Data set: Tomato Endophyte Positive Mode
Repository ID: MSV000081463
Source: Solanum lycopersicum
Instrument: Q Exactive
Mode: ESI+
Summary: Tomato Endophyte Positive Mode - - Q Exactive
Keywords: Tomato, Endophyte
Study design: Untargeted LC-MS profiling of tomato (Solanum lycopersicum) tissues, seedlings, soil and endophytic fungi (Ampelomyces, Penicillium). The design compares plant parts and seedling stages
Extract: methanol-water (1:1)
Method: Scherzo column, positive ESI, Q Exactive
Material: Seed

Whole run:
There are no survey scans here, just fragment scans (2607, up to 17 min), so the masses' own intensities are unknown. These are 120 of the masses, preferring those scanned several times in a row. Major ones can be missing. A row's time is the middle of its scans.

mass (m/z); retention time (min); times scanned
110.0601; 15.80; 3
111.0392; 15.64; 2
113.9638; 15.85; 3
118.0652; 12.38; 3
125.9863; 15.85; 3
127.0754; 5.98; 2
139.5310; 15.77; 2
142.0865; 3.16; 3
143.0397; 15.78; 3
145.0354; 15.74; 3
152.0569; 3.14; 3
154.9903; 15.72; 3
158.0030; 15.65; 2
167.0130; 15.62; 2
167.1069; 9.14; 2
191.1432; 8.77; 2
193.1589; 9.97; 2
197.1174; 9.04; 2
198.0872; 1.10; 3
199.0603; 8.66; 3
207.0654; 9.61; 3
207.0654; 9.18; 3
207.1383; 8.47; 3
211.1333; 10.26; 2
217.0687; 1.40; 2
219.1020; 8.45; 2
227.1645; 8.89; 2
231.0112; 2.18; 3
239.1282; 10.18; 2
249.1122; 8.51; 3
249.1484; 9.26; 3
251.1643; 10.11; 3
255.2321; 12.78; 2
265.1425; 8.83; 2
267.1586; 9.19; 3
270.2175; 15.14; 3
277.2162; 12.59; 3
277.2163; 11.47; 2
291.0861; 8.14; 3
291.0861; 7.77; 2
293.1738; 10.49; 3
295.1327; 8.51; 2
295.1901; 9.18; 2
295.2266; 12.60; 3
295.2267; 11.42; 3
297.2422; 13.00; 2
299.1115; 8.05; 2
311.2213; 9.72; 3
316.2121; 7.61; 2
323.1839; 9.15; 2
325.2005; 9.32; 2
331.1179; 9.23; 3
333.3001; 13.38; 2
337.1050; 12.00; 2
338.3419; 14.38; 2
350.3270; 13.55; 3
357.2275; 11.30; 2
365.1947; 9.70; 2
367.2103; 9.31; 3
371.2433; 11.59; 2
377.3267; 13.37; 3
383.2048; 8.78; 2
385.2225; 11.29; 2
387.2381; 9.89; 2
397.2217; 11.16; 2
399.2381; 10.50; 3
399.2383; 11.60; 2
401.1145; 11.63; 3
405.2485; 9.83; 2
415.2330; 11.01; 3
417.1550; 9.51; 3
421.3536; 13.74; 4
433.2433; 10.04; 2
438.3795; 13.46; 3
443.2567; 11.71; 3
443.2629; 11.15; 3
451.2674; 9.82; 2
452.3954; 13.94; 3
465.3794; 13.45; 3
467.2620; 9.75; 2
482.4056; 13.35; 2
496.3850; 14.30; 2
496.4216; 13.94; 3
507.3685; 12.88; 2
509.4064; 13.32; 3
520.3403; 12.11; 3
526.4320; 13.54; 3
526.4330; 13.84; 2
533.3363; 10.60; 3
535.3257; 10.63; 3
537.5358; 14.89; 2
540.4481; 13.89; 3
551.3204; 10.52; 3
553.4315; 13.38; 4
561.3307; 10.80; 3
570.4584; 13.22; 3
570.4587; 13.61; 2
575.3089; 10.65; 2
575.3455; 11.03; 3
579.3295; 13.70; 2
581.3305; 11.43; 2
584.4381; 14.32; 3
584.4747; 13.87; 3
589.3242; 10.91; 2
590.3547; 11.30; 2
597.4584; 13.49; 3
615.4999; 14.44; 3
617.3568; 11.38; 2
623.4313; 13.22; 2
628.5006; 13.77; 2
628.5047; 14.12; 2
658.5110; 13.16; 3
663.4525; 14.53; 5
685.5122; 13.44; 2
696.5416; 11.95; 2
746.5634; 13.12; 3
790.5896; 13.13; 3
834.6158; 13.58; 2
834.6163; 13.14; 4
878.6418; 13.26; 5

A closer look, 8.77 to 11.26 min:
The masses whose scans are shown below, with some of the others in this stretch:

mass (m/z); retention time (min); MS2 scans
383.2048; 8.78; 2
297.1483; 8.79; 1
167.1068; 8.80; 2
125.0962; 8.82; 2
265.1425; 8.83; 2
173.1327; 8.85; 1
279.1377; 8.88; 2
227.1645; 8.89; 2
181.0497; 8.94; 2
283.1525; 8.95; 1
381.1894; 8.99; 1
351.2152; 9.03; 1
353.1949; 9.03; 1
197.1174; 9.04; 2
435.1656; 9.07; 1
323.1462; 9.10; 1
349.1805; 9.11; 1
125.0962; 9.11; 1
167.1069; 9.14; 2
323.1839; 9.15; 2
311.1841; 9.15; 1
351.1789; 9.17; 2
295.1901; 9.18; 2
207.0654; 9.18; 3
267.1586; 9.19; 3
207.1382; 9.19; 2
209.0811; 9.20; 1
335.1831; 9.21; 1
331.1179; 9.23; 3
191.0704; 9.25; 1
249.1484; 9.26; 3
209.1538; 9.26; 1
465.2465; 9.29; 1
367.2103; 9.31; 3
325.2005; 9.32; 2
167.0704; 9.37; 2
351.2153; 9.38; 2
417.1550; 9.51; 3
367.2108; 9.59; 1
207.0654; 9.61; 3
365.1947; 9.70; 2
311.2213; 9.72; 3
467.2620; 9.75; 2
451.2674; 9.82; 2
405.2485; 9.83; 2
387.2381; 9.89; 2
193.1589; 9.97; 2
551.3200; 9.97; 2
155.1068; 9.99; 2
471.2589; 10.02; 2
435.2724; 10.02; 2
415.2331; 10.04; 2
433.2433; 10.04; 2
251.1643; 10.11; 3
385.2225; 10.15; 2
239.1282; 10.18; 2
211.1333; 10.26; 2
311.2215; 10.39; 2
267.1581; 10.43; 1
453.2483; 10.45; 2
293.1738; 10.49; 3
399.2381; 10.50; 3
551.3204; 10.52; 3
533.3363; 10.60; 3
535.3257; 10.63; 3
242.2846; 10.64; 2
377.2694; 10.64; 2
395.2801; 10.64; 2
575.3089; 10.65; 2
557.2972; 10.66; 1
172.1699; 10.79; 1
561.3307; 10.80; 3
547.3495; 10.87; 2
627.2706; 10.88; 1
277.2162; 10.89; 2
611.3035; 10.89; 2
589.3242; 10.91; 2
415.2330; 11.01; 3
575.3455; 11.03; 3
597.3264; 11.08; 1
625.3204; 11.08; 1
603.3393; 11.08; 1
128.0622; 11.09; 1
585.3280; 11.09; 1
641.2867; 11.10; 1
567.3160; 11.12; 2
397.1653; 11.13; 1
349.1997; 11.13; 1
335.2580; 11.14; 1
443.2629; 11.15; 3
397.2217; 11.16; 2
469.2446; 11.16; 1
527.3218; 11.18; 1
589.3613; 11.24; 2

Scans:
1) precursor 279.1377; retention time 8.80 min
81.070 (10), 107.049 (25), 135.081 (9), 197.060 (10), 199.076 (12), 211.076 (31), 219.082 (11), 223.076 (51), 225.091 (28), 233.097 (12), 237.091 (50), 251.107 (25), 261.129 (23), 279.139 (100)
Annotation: Ion C19H19O2+, likely [M+H]+ of C19H18O2; structure open.
Candidates for C19H18O2 [M+H]+, with the chance of each:
- Oc1ccc2cc1-c1cc(ccc1O)CCC=CC=CC2, p=25%
- none of these, p=75%
Peaks:
- 279.139 = C19H19O2+ (precursor)
- 251.107 = C17H15O2+ (C2H4 lost)
- 237.091 = C16H13O2+ (C3H6 lost)
- 233.097 = C17H13O+ (C2H6O lost)
- 225.091 = C15H13O2+ (C4H6 lost)
- 223.076 = C15H11O2+ (C4H8 lost)
- 211.076 = C14H11O2+ (C5H8 lost)
- 199.076 = C13H11O2+ (C6H8 lost)
- 197.060 = C13H9O2+ (C6H10 lost)
- 135.081 = C9H11O+ (C10H8O lost)
- 107.049 = C7H7O+ (C12H12O lost)
- 81.070 = C6H9+ (C13H10O2 lost)

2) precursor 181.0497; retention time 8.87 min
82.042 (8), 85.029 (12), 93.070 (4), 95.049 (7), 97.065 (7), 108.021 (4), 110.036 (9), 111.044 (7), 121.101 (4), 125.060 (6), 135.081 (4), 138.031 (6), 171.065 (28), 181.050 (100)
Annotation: [M+H-H2O]+ of C9H10O5; best candidate, uncertain: Syringic acid, COc1cc(C(=O)O)cc(OC)c1O.
Candidates for C9H10O5 [M+H-H2O]+, with the chance of each:
- Syringic acid, COc1cc(C(=O)O)cc(OC)c1O, p=56%
- 3-Hydroxy-4,5-dimethoxybenzoic acid, COc1cc(C(=O)O)cc(O)c1OC, p=4%
- none of these, p=40%
Peaks:
- 181.050 = C9H9O4+ (precursor)
- 138.031 = C7H6O3+•
- 125.060 = C7H9O2+ (C2O2 lost)
- 111.044 = C6H7O2+ (C3H2O2 lost)
- 110.036 = C6H6O2+•
- 108.021 = C6H4O2+•
- 97.065 = C6H9O+ (C3O3 lost)
- 95.049 = C6H7O+ (C3H2O3 lost)
- 93.070 = C7H9+ (C2O4 lost)
- 85.029 = C4H5O2+ (C5H4O2 lost)

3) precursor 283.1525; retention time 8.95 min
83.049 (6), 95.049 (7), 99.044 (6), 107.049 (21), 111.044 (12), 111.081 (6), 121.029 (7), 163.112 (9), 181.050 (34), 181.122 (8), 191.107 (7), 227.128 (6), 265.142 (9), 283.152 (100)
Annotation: Tentative composition C13H24NaO5+. This ion alone may not settle the call.
Peaks:
- 283.152 = C13H24NaO5+ (precursor)
- 265.142 = C13H22NaO4+ (H2O lost)
- 227.128 = C12H19O4+
- 191.107 = C12H15O2+
- 181.122 = C11H17O2+
- 163.112 = C11H15O+
- 121.029 = C7H5O2+
- 111.081 = C7H11O+ (C6H13NaO4 lost)
- 111.044 = C6H7O2+
- 107.049 = C7H7O+
- 99.044 = C5H7O2+ (C8H17NaO3 lost)
- 95.049 = C6H7O+
- 83.049 = C5H7O+

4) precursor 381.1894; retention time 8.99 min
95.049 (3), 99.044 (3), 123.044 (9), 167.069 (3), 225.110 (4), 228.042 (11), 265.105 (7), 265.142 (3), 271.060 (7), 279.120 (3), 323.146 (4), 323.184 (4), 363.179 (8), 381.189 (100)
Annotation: Tentative composition C18H30NaO7+. This spectrum alone may not be enough to confirm it.
Peaks:
- 381.189 = C18H30NaO7+ (precursor)
- 363.179 = C18H28NaO6+ (H2O lost)
- 323.184 = C16H28NaO5+ (C2H2O2 lost)
- 323.146 = C15H24NaO6+ (C3H6O lost)
- 279.120 = C13H20NaO5+ (C5H10O2 lost)
- 265.142 = C13H22NaO4+ (C5H8O3 lost)
- 265.105 = C12H18NaO5+ (C6H12O2 lost)
- 225.110 = C10H18NaO4+ (C8H12O3 lost)
- 167.069 = C7H12NaO3+
- 123.044 = C7H7O2+
- 99.044 = C5H7O2+
- 95.049 = C6H7O+

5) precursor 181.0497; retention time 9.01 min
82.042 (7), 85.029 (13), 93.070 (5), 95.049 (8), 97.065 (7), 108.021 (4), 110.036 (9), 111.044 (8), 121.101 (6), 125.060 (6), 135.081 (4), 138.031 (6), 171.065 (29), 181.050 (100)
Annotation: [M+H-H2O]+ of C9H10O5; best candidate, uncertain: Syringic acid, COc1cc(C(=O)O)cc(OC)c1O.
Candidates for C9H10O5 [M+H-H2O]+, with the chance of each:
- Syringic acid, COc1cc(C(=O)O)cc(OC)c1O, p=55%
- 3-Hydroxy-4,5-dimethoxybenzoic acid, COc1cc(C(=O)O)cc(O)c1OC, p=4%
- none of these, p=41%
Peaks:
- 181.050 = C9H9O4+ (precursor)
- 138.031 = C7H6O3+•
- 125.060 = C7H9O2+ (C2O2 lost)
- 111.044 = C6H7O2+ (C3H2O2 lost)
- 110.036 = C6H6O2+•
- 108.021 = C6H4O2+•
- 97.065 = C6H9O+ (C3O3 lost)
- 95.049 = C6H7O+ (C3H2O3 lost)
- 93.070 = C7H9+ (C2O4 lost)
- 85.029 = C4H5O2+ (C5H4O2 lost)

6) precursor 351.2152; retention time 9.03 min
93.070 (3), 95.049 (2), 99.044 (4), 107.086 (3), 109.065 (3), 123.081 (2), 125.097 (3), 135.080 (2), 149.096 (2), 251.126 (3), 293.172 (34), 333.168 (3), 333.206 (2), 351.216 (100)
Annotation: Tentative composition C18H32NaO5+.
Peaks:
- 351.216 = C18H32NaO5+ (precursor)
- 293.172 = C15H26NaO4+ (C3H6O lost)
- 251.126 = C12H20NaO4+ (C6H12O lost)
- 149.096 = C10H13O+
- 135.080 = C9H11O+
- 125.097 = C8H13O+
- 123.081 = C8H11O+
- 109.065 = C7H9O+
- 107.086 = C8H11+
- 99.044 = C5H7O2+
- 95.049 = C6H7O+
- 93.070 = C7H9+

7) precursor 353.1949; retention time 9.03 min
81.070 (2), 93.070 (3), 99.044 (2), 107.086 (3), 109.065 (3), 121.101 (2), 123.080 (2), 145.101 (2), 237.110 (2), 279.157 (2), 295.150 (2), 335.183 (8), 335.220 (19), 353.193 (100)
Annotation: By mass alone: 145.101 C11H13+, 123.080 C8H11O+, 121.101 C9H13+, 109.065 C7H9O+, 107.086 C8H11+, 99.044 C5H7O2+, 93.070 C7H9+, 81.070 C6H9+.

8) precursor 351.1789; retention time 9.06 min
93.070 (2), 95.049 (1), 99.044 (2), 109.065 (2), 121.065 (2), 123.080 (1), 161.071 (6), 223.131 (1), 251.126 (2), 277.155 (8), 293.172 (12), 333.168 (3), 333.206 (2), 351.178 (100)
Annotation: Ion C17H28NaO6+, likely [M+Na]+ of C17H28O6; structure open. A better scan would help confirm this.
Peaks:
- 351.178 = C17H28NaO6+ (precursor)
- 333.168 = C17H26NaO5+ (H2O lost)
- 293.172 = C15H26NaO4+ (C2H2O2 lost)
- 251.126 = C12H20NaO4+ (C5H8O2 lost)
- 223.131 = C11H20NaO3+ (C6H8O3 lost)
- 123.080 = C8H11O+
- 121.065 = C8H9O+
- 109.065 = C7H9O+
- 99.044 = C5H7O2+
- 95.049 = C6H7O+
- 93.070 = C7H9+

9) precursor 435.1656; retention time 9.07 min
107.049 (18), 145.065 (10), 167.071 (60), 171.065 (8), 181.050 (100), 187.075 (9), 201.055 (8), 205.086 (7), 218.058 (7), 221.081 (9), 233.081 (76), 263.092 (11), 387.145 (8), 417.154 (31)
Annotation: [M+H]+ of C22H26O9; a weak lead is Ciwujiatone, COc1cc(C(=O)C2COC(c3cc(OC)c(O)c(OC)c3)C2CO)cc(OC)c1O or something close to it.
Candidates for C22H26O9 [M+H]+, with the chance of each:
- Ciwujiatone, COc1cc(C(=O)C2COC(c3cc(OC)c(O)c(OC)c3)C2CO)cc(OC)c1O, p=45%
- none of these, p=55%
Peaks:
- 417.154 = C22H25O8+ (H2O lost)
- 387.145 = C21H23O7+ (CH4O2 lost)
- 263.092 = C14H15O5+ (C8H12O4 lost)
- 233.081 = C13H13O4+
- 221.081 = C12H13O4+
- 205.086 = C12H13O3+
- 201.055 = C12H9O3+
- 187.075 = C12H11O2+
- 181.050 = C9H9O4+
- 171.065 = C8H11O4+
- 167.071 = C9H11O3+
- 145.065 = C10H9O+
- 107.049 = C7H7O+

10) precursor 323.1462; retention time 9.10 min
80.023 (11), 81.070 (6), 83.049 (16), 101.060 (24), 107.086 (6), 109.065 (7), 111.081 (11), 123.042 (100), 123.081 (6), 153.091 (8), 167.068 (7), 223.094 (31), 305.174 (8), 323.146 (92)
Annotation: Ion C15H24NaO6+, likely [M+Na]+ of C15H24O6; structure open.
Peaks:
- 323.146 = C15H24NaO6+ (precursor)
- 223.094 = C10H16NaO4+ (C5H8O2 lost)
- 167.068 = C7H12NaO3+ (C8H12O3 lost)
- 153.091 = C9H13O2+ (C6H11NaO4 lost)
- 123.081 = C8H11O+
- 123.042 = C5H8NaO2+
- 111.081 = C7H11O+
- 109.065 = C7H9O+
- 107.086 = C8H11+
- 101.060 = C5H9O2+
- 83.049 = C5H7O+
- 81.070 = C6H9+

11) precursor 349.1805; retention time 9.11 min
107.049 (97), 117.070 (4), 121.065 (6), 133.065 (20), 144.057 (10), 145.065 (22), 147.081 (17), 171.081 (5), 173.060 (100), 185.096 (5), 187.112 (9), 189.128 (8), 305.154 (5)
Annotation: Tentative composition C23H25O3+.
Peaks:
- 305.154 = C21H21O2+ (C2H4O lost)
- 189.128 = C13H17O+ (C10H8O2 lost)
- 187.112 = C13H15O+ (C10H10O2 lost)
- 185.096 = C13H13O+ (C10H12O2 lost)
- 173.060 = C11H9O2+ (C12H16O lost)
- 171.081 = C12H11O+ (C11H14O2 lost)
- 147.081 = C10H11O+
- 145.065 = C10H9O+
- 133.065 = C9H9O+
- 121.065 = C8H9O+
- 117.070 = C9H9+
- 107.049 = C7H7O+

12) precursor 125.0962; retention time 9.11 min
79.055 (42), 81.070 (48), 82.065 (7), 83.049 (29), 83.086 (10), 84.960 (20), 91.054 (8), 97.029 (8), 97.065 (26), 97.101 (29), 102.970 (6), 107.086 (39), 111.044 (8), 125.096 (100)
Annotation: Ion C8H13O+, likely [M+H]+ of C8H12O; structure open.
Candidates for C8H12O [M+H]+, with the chance of each:
- 2,4-dimethylcyclohex-2-en-1-one, CC1=CC(C)CCC1=O, p=3%
- 3,4-dimethylcyclohex-2-en-1-one, CC1=CC(=O)CCC1C, p=3%
- 1-(5-methylcyclopenten-1-yl)ethanone, CC(=O)C1=CCCC1C, p=3%
- 2,3-Dimethyl-2-cyclohexen-1-one, CC1=C(C)C(=O)CCC1, p=3%
- none of these, p=88%
Peaks:
- 125.096 = C8H13O+ (precursor)
- 107.086 = C8H11+ (H2O lost)
- 97.101 = C7H13+ (CO lost)
- 97.065 = C6H9O+ (C2H4 lost)
- 91.054 = C7H7+
- 83.086 = C6H11+ (C2H2O lost)
- 83.049 = C5H7O+ (C3H6 lost)
- 81.070 = C6H9+ (C2H4O lost)
- 79.055 = C6H7+ (C2H6O lost)

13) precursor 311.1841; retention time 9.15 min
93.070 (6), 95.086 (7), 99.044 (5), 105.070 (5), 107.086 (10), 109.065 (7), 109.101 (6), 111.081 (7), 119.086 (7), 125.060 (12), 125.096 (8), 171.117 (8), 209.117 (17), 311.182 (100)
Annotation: Tentative composition C15H28NaO5+. This ion alone may not settle the call.
Peaks:
- 311.182 = C15H28NaO5+ (precursor)
- 209.117 = C12H17O3+
- 171.117 = C13H15+
- 125.096 = C8H13O+ (C7H15NaO4 lost)
- 125.060 = C7H9O2+
- 119.086 = C9H11+
- 111.081 = C7H11O+
- 109.101 = C8H13+
- 109.065 = C7H9O+
- 107.086 = C8H11+
- 105.070 = C8H9+
- 99.044 = C5H7O2+
- 95.086 = C7H11+
- 93.070 = C7H9+

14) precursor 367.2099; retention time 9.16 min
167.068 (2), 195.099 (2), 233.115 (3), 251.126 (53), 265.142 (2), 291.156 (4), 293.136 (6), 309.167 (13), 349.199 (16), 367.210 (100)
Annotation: Ion C18H32NaO6+, likely [M+Na]+ of C18H32O6; structure open.
Peaks:
- 367.210 = C18H32NaO6+ (precursor)
- 349.199 = C18H30NaO5+ (H2O lost)
- 309.167 = C15H26NaO5+ (C3H6O lost)
- 293.136 = C14H22NaO5+ (C4H10O lost)
- 291.156 = C15H24NaO4+ (C3H8O2 lost)
- 265.142 = C13H22NaO4+ (C5H10O2 lost)
- 251.126 = C12H20NaO4+ (C6H12O2 lost)
- 233.115 = C12H18NaO3+ (C6H14O3 lost)
- 195.099 = C9H16NaO3+ (C9H16O3 lost)
- 167.068 = C7H12NaO3+

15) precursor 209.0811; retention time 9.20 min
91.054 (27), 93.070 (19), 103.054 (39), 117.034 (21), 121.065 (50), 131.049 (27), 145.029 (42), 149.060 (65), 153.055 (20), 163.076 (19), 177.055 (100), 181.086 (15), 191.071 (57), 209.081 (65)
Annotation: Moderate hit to Sinapaldehyde, COc1cc(C=CC=O)cc(OC)c1O; C11H12O4 as [M+H]+. The formula is firmer than the structure.
Peaks:
- 209.081 = C11H13O4+ (precursor)
- 191.071 = C11H11O3+ (H2O lost)
- 181.086 = C10H13O3+ (CO lost)
- 177.055 = C10H9O3+ (CH4O lost)
- 163.076 = C10H11O2+ (CH2O2 lost)
- 153.055 = C8H9O3+ (C3H4O lost)
- 149.060 = C9H9O2+ (C2H4O2 lost)
- 145.029 = C9H5O2+
- 131.049 = C9H7O+ (C2H6O3 lost)
- 121.065 = C8H9O+ (C3H4O3 lost)
- 117.034 = C8H5O+ (C3H8O3 lost)
- 103.054 = C8H7+ (C3H6O4 lost)
- 93.070 = C7H9+ (C4H4O4 lost)
- 91.054 = C7H7+ (C4H6O4 lost)

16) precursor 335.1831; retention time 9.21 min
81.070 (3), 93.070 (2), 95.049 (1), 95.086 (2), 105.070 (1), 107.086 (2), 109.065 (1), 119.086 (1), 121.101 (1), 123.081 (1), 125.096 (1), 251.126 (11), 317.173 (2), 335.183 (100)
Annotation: Candidate ion formulas, none certain: C17H28NaO5+, score 0.29. Neutral losses: H2O to 317.173. By mass alone: 125.096 C8H13O+, 123.081 C8H11O+, 121.101 C9H13+, 119.086 C9H11+, 109.065 C7H9O+, 107.086 C8H11+, 105.070 C8H9+, 95.086 C7H11+, 95.049 C6H7O+, 93.070 C7H9+, 81.070 C6H9+.

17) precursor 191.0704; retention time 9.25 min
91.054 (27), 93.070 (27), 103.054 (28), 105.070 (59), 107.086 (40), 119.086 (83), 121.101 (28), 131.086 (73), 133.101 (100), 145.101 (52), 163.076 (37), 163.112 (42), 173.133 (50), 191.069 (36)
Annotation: Appears at about the same time as scan 15, and the two masses fit one molecule, C11H12O4, as [M+H]+ there and [M+H-H2O]+ here. That would make the ion C11H11O3+.
Peaks:
- 191.069 = C11H11O3+ (precursor)
- 163.076 = C10H11O2+ (CO lost)
- 119.086 = C9H11+ (C2O3 lost)
- 107.086 = C8H11+ (C3O3 lost)
- 105.070 = C8H9+ (C3H2O3 lost)
- 103.054 = C8H7+ (C3H4O3 lost)
- 93.070 = C7H9+ (C4H2O3 lost)
- 91.054 = C7H7+ (C4H4O3 lost)

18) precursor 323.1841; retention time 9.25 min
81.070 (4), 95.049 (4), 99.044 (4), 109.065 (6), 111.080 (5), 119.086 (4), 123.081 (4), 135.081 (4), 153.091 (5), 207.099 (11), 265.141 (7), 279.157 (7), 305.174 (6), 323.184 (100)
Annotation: Candidate ion formulas, none certain: C16H28NaO5+, score 0.19. Neutral losses: H2O to 305.174. By mass alone: 135.081 C9H11O+, 123.081 C8H11O+, 119.086 C9H11+, 111.080 C7H11O+, 109.065 C7H9O+, 99.044 C5H7O2+, 95.049 C6H7O+, 81.070 C6H9+.

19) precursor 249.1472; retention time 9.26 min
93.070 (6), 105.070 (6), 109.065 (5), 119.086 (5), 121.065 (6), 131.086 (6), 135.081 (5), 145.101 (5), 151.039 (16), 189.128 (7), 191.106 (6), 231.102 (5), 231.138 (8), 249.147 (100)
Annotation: Tentative composition C13H22NaO3+. This ion alone may not settle the call.
Peaks:
- 249.147 = C13H22NaO3+ (precursor)
- 189.128 = C13H17O+
- 145.101 = C11H13+
- 135.081 = C9H11O+
- 131.086 = C10H11+
- 121.065 = C8H9O+
- 119.086 = C9H11+
- 109.065 = C7H9O+ (C6H13NaO2 lost)
- 105.070 = C8H9+
- 93.070 = C7H9+ (C6H13NaO3 lost)

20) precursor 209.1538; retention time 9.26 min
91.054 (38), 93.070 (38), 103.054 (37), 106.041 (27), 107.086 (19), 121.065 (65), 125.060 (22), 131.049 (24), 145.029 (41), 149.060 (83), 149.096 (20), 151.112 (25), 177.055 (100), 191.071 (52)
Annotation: Tentative composition C13H21O2+.
Peaks:
- 151.112 = C10H15O+ (C3H6O lost)
- 149.096 = C10H13O+ (C3H8O lost)
- 125.060 = C7H9O2+ (C6H12 lost)
- 121.065 = C8H9O+ (C5H12O lost)
- 107.086 = C8H11+ (C5H10O2 lost)
- 106.041 = C7H6O+•
- 103.054 = C8H7+
- 93.070 = C7H9+ (C6H12O2 lost)
- 91.054 = C7H7+ (C6H14O2 lost)

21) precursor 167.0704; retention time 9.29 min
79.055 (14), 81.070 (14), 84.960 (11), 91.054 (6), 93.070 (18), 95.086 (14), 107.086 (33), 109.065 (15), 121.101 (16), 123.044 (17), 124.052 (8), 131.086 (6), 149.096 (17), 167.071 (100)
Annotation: Ion C9H11O3+, likely [M+H]+ of C9H10O3; structure open.
Peaks:
- 167.071 = C9H11O3+ (precursor)
- 124.052 = C7H8O2+•
- 123.044 = C7H7O2+ (C2H4O lost)
- 109.065 = C7H9O+ (C2H2O2 lost)
- 95.086 = C7H11+ (C2O3 lost)
- 93.070 = C7H9+ (C2H2O3 lost)
- 91.054 = C7H7+ (C2H4O3 lost)
- 81.070 = C6H9+ (C3H2O3 lost)
- 79.055 = C6H7+ (C3H4O3 lost)

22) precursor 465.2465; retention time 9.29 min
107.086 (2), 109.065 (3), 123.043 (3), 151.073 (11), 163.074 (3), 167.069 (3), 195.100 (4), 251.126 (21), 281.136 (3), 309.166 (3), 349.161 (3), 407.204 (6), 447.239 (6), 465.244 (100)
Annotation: Tentative composition C23H38NaO8+.
Peaks:
- 465.244 = C23H38NaO8+ (precursor)
- 407.204 = C20H32NaO7+ (C3H6O lost)
- 281.136 = C13H22NaO5+ (C10H16O3 lost)
- 251.126 = C12H20NaO4+
- 195.100 = C9H16NaO3+
- 163.074 = C8H12NaO2+
- 151.073 = C7H12NaO2+
- 109.065 = C7H9O+
- 107.086 = C8H11+

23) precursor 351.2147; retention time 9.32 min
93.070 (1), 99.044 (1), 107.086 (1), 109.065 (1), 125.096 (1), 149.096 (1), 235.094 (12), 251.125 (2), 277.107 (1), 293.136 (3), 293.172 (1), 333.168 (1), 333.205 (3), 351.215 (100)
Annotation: Tentative composition C18H32NaO5+.
Peaks:
- 351.215 = C18H32NaO5+ (precursor)
- 333.205 = C18H30NaO4+ (H2O lost)
- 293.172 = C15H26NaO4+ (C3H6O lost)
- 293.136 = C14H22NaO5+ (C4H10 lost)
- 251.125 = C12H20NaO4+ (C6H12O lost)
- 235.094 = C11H16NaO4+ (C7H16O lost)
- 149.096 = C10H13O+
- 125.096 = C8H13O+
- 109.065 = C7H9O+
- 107.086 = C8H11+
- 99.044 = C5H7O2+
- 93.070 = C7H9+

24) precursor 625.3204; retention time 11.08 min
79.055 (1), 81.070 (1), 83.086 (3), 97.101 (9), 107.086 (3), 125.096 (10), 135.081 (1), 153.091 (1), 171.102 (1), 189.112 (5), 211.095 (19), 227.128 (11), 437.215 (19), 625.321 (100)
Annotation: Tentative composition C30H50NaO12+.
Peaks:
- 625.321 = C30H50NaO12+ (precursor)
- 437.215 = C21H34NaO8+ (C9H16O4 lost)
- 227.128 = C12H19O4+
- 211.095 = C9H16NaO4+
- 189.112 = C9H17O4+
- 171.102 = C9H15O3+
- 153.091 = C9H13O2+
- 135.081 = C9H11O+
- 125.096 = C8H13O+
- 107.086 = C8H11+
- 97.101 = C7H13+
- 83.086 = C6H11+
- 81.070 = C6H9+
- 79.055 = C6H7+

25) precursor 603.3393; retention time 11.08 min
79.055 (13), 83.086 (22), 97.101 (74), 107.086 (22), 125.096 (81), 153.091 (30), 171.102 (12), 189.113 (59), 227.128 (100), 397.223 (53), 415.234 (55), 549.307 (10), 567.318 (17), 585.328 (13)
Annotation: Tentative composition C30H51O12+.
Peaks:
- 585.328 = C30H49O11+ (H2O lost)
- 567.318 = C30H47O10+ (2 H2O lost)
- 549.307 = C30H45O9+ (3 H2O lost)
- 415.234 = C21H35O8+ (C9H16O4 lost)
- 397.223 = C21H33O7+
- 227.128 = C12H19O4+
- 189.113 = C9H17O4+
- 171.102 = C9H15O3+
- 153.091 = C9H13O2+
- 125.096 = C8H13O+
- 107.086 = C8H11+
- 97.101 = C7H13+
- 83.086 = C6H11+
- 79.055 = C6H7+

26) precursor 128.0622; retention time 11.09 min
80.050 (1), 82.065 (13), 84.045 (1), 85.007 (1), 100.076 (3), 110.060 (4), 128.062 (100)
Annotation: Not annotated.

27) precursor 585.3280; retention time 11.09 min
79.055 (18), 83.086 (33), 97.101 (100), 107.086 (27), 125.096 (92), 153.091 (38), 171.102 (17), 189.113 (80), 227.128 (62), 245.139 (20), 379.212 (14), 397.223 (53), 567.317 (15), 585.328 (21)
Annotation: Tentative composition C30H49O11+.
Peaks:
- 585.328 = C30H49O11+ (precursor)
- 567.317 = C30H47O10+ (H2O lost)
- 397.223 = C21H33O7+ (C9H16O4 lost)
- 379.212 = C21H31O6+
- 245.139 = C12H21O5+
- 227.128 = C12H19O4+
- 189.113 = C9H17O4+
- 171.102 = C9H15O3+
- 153.091 = C9H13O2+
- 125.096 = C8H13O+
- 107.086 = C8H11+
- 97.101 = C7H13+
- 83.086 = C6H11+
- 79.055 = C6H7+

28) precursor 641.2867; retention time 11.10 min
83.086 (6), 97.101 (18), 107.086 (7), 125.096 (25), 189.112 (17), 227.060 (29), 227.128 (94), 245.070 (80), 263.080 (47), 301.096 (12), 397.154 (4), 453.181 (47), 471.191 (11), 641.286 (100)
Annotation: By mass alone: 125.096 C8H13O+, 107.086 C8H11+, 97.101 C7H13+, 83.086 C6H11+.

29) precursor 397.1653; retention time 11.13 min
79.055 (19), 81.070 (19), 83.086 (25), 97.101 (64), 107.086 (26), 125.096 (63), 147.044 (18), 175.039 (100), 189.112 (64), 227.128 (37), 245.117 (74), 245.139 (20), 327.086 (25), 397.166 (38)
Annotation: Tentative composition C23H25O6+.
Peaks:
- 397.166 = C23H25O6+ (precursor)
- 327.086 = C18H15O6+ (C5H10 lost)
- 245.117 = C15H17O3+ (C8H8O3 lost)
- 227.128 = C12H19O4+ (C11H6O2 lost)
- 189.112 = C9H17O4+
- 175.039 = C10H7O3+
- 147.044 = C9H7O2+
- 125.096 = C8H13O+
- 107.086 = C8H11+
- 97.101 = C7H13+
- 83.086 = C6H11+
- 81.070 = C6H9+
- 79.055 = C6H7+

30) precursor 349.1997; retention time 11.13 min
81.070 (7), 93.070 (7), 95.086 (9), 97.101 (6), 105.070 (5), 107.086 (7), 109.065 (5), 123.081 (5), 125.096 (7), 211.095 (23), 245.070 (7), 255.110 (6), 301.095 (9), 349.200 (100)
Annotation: Tentative composition C20H29O5+. May be an in-source fragment.
Peaks:
- 349.200 = C20H29O5+ (precursor)
- 125.096 = C8H13O+
- 123.081 = C8H11O+
- 109.065 = C7H9O+
- 107.086 = C8H11+
- 105.070 = C8H9+
- 97.101 = C7H13+
- 95.086 = C7H11+
- 93.070 = C7H9+
- 81.070 = C6H9+

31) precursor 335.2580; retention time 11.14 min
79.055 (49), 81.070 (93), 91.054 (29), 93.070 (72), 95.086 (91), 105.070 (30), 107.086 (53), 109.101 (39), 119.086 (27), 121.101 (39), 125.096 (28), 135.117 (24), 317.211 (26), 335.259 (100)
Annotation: A weak lead: MG 18:3, C21H36O4, [M+H-H2O]+.
Peaks:
- 335.259 = C21H35O3+ (precursor)
- 135.117 = C10H15+
- 125.096 = C8H13O+
- 121.101 = C9H13+
- 119.086 = C9H11+
- 109.101 = C8H13+
- 107.086 = C8H11+
- 105.070 = C8H9+
- 95.086 = C7H11+
- 93.070 = C7H9+
- 91.054 = C7H7+
- 81.070 = C6H9+
- 79.055 = C6H7+

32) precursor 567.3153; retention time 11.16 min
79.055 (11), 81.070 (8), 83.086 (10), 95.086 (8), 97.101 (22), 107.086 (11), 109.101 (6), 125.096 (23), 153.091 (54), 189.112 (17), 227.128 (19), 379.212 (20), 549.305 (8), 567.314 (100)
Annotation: Candidate ion formulas, none certain: C30H47O10+, score 0.75. Under C30H47O10+: peaks explained: 549.305 C30H45O9+, 379.212 C21H31O6+, 227.128 C12H19O4+, 189.112 C9H17O4+, 153.091 C9H13O2+, 125.096 C8H13O+, 109.101 C8H13+, 107.086 C8H11+, 97.101 C7H13+, 95.086 C7H11+, 83.086 C6H11+, 81.070 C6H9+, 79.055 C6H7+. Neutral losses: H2O to 549.305.

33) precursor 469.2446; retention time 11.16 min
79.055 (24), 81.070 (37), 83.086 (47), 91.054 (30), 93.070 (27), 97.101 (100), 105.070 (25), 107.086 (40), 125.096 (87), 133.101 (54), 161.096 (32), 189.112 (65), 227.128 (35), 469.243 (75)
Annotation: Tentative composition C24H37O9+.
Peaks:
- 469.243 = C24H37O9+ (precursor)
- 227.128 = C12H19O4+
- 189.112 = C9H17O4+
- 161.096 = C11H13O+
- 133.101 = C10H13+
- 125.096 = C8H13O+
- 107.086 = C8H11+
- 105.070 = C8H9+
- 97.101 = C7H13+
- 93.070 = C7H9+
- 91.054 = C7H7+
- 83.086 = C6H11+
- 81.070 = C6H9+
- 79.055 = C6H7+

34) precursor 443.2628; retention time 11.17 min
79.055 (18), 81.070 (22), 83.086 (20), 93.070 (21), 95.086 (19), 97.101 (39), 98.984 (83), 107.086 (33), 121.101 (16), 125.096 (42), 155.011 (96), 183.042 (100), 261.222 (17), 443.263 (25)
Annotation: Tentative composition C23H39O8+. A better scan would help confirm this.
Peaks:
- 443.263 = C23H39O8+ (precursor)
- 261.222 = C18H29O+ (C5H10O7 lost)
- 125.096 = C8H13O+
- 121.101 = C9H13+
- 107.086 = C8H11+
- 97.101 = C7H13+
- 95.086 = C7H11+
- 93.070 = C7H9+
- 83.086 = C6H11+
- 81.070 = C6H9+
- 79.055 = C6H7+

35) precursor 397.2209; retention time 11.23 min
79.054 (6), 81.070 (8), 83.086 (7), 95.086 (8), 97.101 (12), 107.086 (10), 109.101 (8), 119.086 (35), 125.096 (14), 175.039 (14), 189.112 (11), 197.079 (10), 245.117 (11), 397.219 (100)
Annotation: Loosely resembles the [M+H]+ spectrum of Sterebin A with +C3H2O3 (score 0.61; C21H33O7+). Candidate ion formulas, none certain: C21H33O7+, score 0.13. By mass alone: 125.096 C8H13O+, 119.086 C9H11+, 109.101 C8H13+, 107.086 C8H11+, 97.101 C7H13+, 95.086 C7H11+, 83.086 C6H11+, 81.070 C6H9+, 79.054 C6H7+.

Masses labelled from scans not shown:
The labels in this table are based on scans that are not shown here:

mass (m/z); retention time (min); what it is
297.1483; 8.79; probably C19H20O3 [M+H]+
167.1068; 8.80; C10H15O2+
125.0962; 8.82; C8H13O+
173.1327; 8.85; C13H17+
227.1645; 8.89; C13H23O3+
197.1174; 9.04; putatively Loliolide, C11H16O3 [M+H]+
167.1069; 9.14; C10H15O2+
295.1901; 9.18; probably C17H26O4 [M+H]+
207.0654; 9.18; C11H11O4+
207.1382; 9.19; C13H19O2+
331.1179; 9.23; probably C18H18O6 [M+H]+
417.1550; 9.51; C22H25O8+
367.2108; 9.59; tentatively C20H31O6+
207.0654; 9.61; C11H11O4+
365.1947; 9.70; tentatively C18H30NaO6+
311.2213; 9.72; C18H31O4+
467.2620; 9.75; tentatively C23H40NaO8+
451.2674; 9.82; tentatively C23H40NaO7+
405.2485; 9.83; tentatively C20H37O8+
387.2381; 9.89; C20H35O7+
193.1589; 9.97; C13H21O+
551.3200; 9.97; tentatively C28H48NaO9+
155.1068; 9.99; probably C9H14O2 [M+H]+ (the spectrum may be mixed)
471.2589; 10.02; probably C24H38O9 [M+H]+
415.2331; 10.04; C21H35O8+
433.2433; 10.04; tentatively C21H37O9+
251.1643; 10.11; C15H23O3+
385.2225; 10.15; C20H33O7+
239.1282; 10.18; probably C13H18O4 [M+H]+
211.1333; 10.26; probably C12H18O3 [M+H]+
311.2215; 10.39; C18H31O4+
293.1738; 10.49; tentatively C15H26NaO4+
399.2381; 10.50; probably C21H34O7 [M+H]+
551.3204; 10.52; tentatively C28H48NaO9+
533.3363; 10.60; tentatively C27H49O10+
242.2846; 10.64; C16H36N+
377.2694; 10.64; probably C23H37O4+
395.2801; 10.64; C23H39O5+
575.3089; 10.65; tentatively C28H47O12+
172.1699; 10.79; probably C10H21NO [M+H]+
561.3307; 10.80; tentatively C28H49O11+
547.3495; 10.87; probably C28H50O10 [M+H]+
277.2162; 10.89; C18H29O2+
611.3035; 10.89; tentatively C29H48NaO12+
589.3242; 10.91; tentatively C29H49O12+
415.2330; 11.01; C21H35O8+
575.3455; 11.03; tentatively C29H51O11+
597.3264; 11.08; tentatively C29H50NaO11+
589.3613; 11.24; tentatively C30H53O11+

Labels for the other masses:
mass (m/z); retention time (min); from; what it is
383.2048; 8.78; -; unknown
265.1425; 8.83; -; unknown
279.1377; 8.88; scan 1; probably C19H18O2 [M+H]+
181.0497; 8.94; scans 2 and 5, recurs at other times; tentatively Syringic acid, C9H10O5 [M+H-H2O]+ (perhaps background, or a peak's tail)
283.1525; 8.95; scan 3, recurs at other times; tentatively C13H24NaO5+ (perhaps background, or a peak's tail)
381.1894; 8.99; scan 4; tentatively C18H30NaO7+
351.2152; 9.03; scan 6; tentatively C18H32NaO5+
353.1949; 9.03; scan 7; unknown
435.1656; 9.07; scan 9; tentatively Ciwujiatone or an isomer, C22H26O9 [M+H]+
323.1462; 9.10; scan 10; probably C15H24O6 [M+Na]+
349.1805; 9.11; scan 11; tentatively C23H25O3+
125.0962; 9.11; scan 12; probably C8H12O [M+H]+
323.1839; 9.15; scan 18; unknown
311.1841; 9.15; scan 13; tentatively C15H28NaO5+
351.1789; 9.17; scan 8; probably C17H28O6 [M+Na]+
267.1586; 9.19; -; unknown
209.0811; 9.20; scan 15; tentatively Sinapaldehyde or an isomer, C11H12O4 [M+H]+
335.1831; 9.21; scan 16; unknown
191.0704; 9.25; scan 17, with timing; probably [M+H-H2O]+ of the molecule that gives 209.0811 (tentatively Sinapaldehyde or an isomer)
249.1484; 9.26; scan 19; tentatively C13H22NaO3+
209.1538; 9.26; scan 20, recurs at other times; tentatively C13H21O2+ (perhaps background, or a peak's tail)
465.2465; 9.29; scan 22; tentatively C23H38NaO8+
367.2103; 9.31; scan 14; probably C18H32O6 [M+Na]+
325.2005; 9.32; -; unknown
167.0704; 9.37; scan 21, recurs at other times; probably C9H10O3 [M+H]+ (perhaps background, or a peak's tail)
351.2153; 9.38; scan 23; tentatively C18H32NaO5+
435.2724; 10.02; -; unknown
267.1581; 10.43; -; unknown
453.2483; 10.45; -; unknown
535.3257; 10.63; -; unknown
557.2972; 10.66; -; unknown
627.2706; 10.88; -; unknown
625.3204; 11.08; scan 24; tentatively C30H50NaO12+
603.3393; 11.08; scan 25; tentatively C30H51O12+
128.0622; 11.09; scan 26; unknown
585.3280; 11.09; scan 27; tentatively C30H49O11+
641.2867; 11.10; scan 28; unknown
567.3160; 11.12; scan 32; unknown
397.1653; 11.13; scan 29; tentatively C23H25O6+
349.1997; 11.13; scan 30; tentatively C20H29O5+
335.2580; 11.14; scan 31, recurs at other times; tentatively MG 18:3, C21H36O4 [M+H-H2O]+ (perhaps background, or a peak's tail)
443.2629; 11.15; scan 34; tentatively C23H39O8+
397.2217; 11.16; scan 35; unknown
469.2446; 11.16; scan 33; tentatively C24H37O9+
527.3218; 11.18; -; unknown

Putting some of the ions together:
- At 9.20 min, 2 masses probably come from one molecule, tentatively Sinapaldehyde or an isomer (C11H12O4): 209.0811 [M+H]+ and 191.0704 [M+H-H2O]+.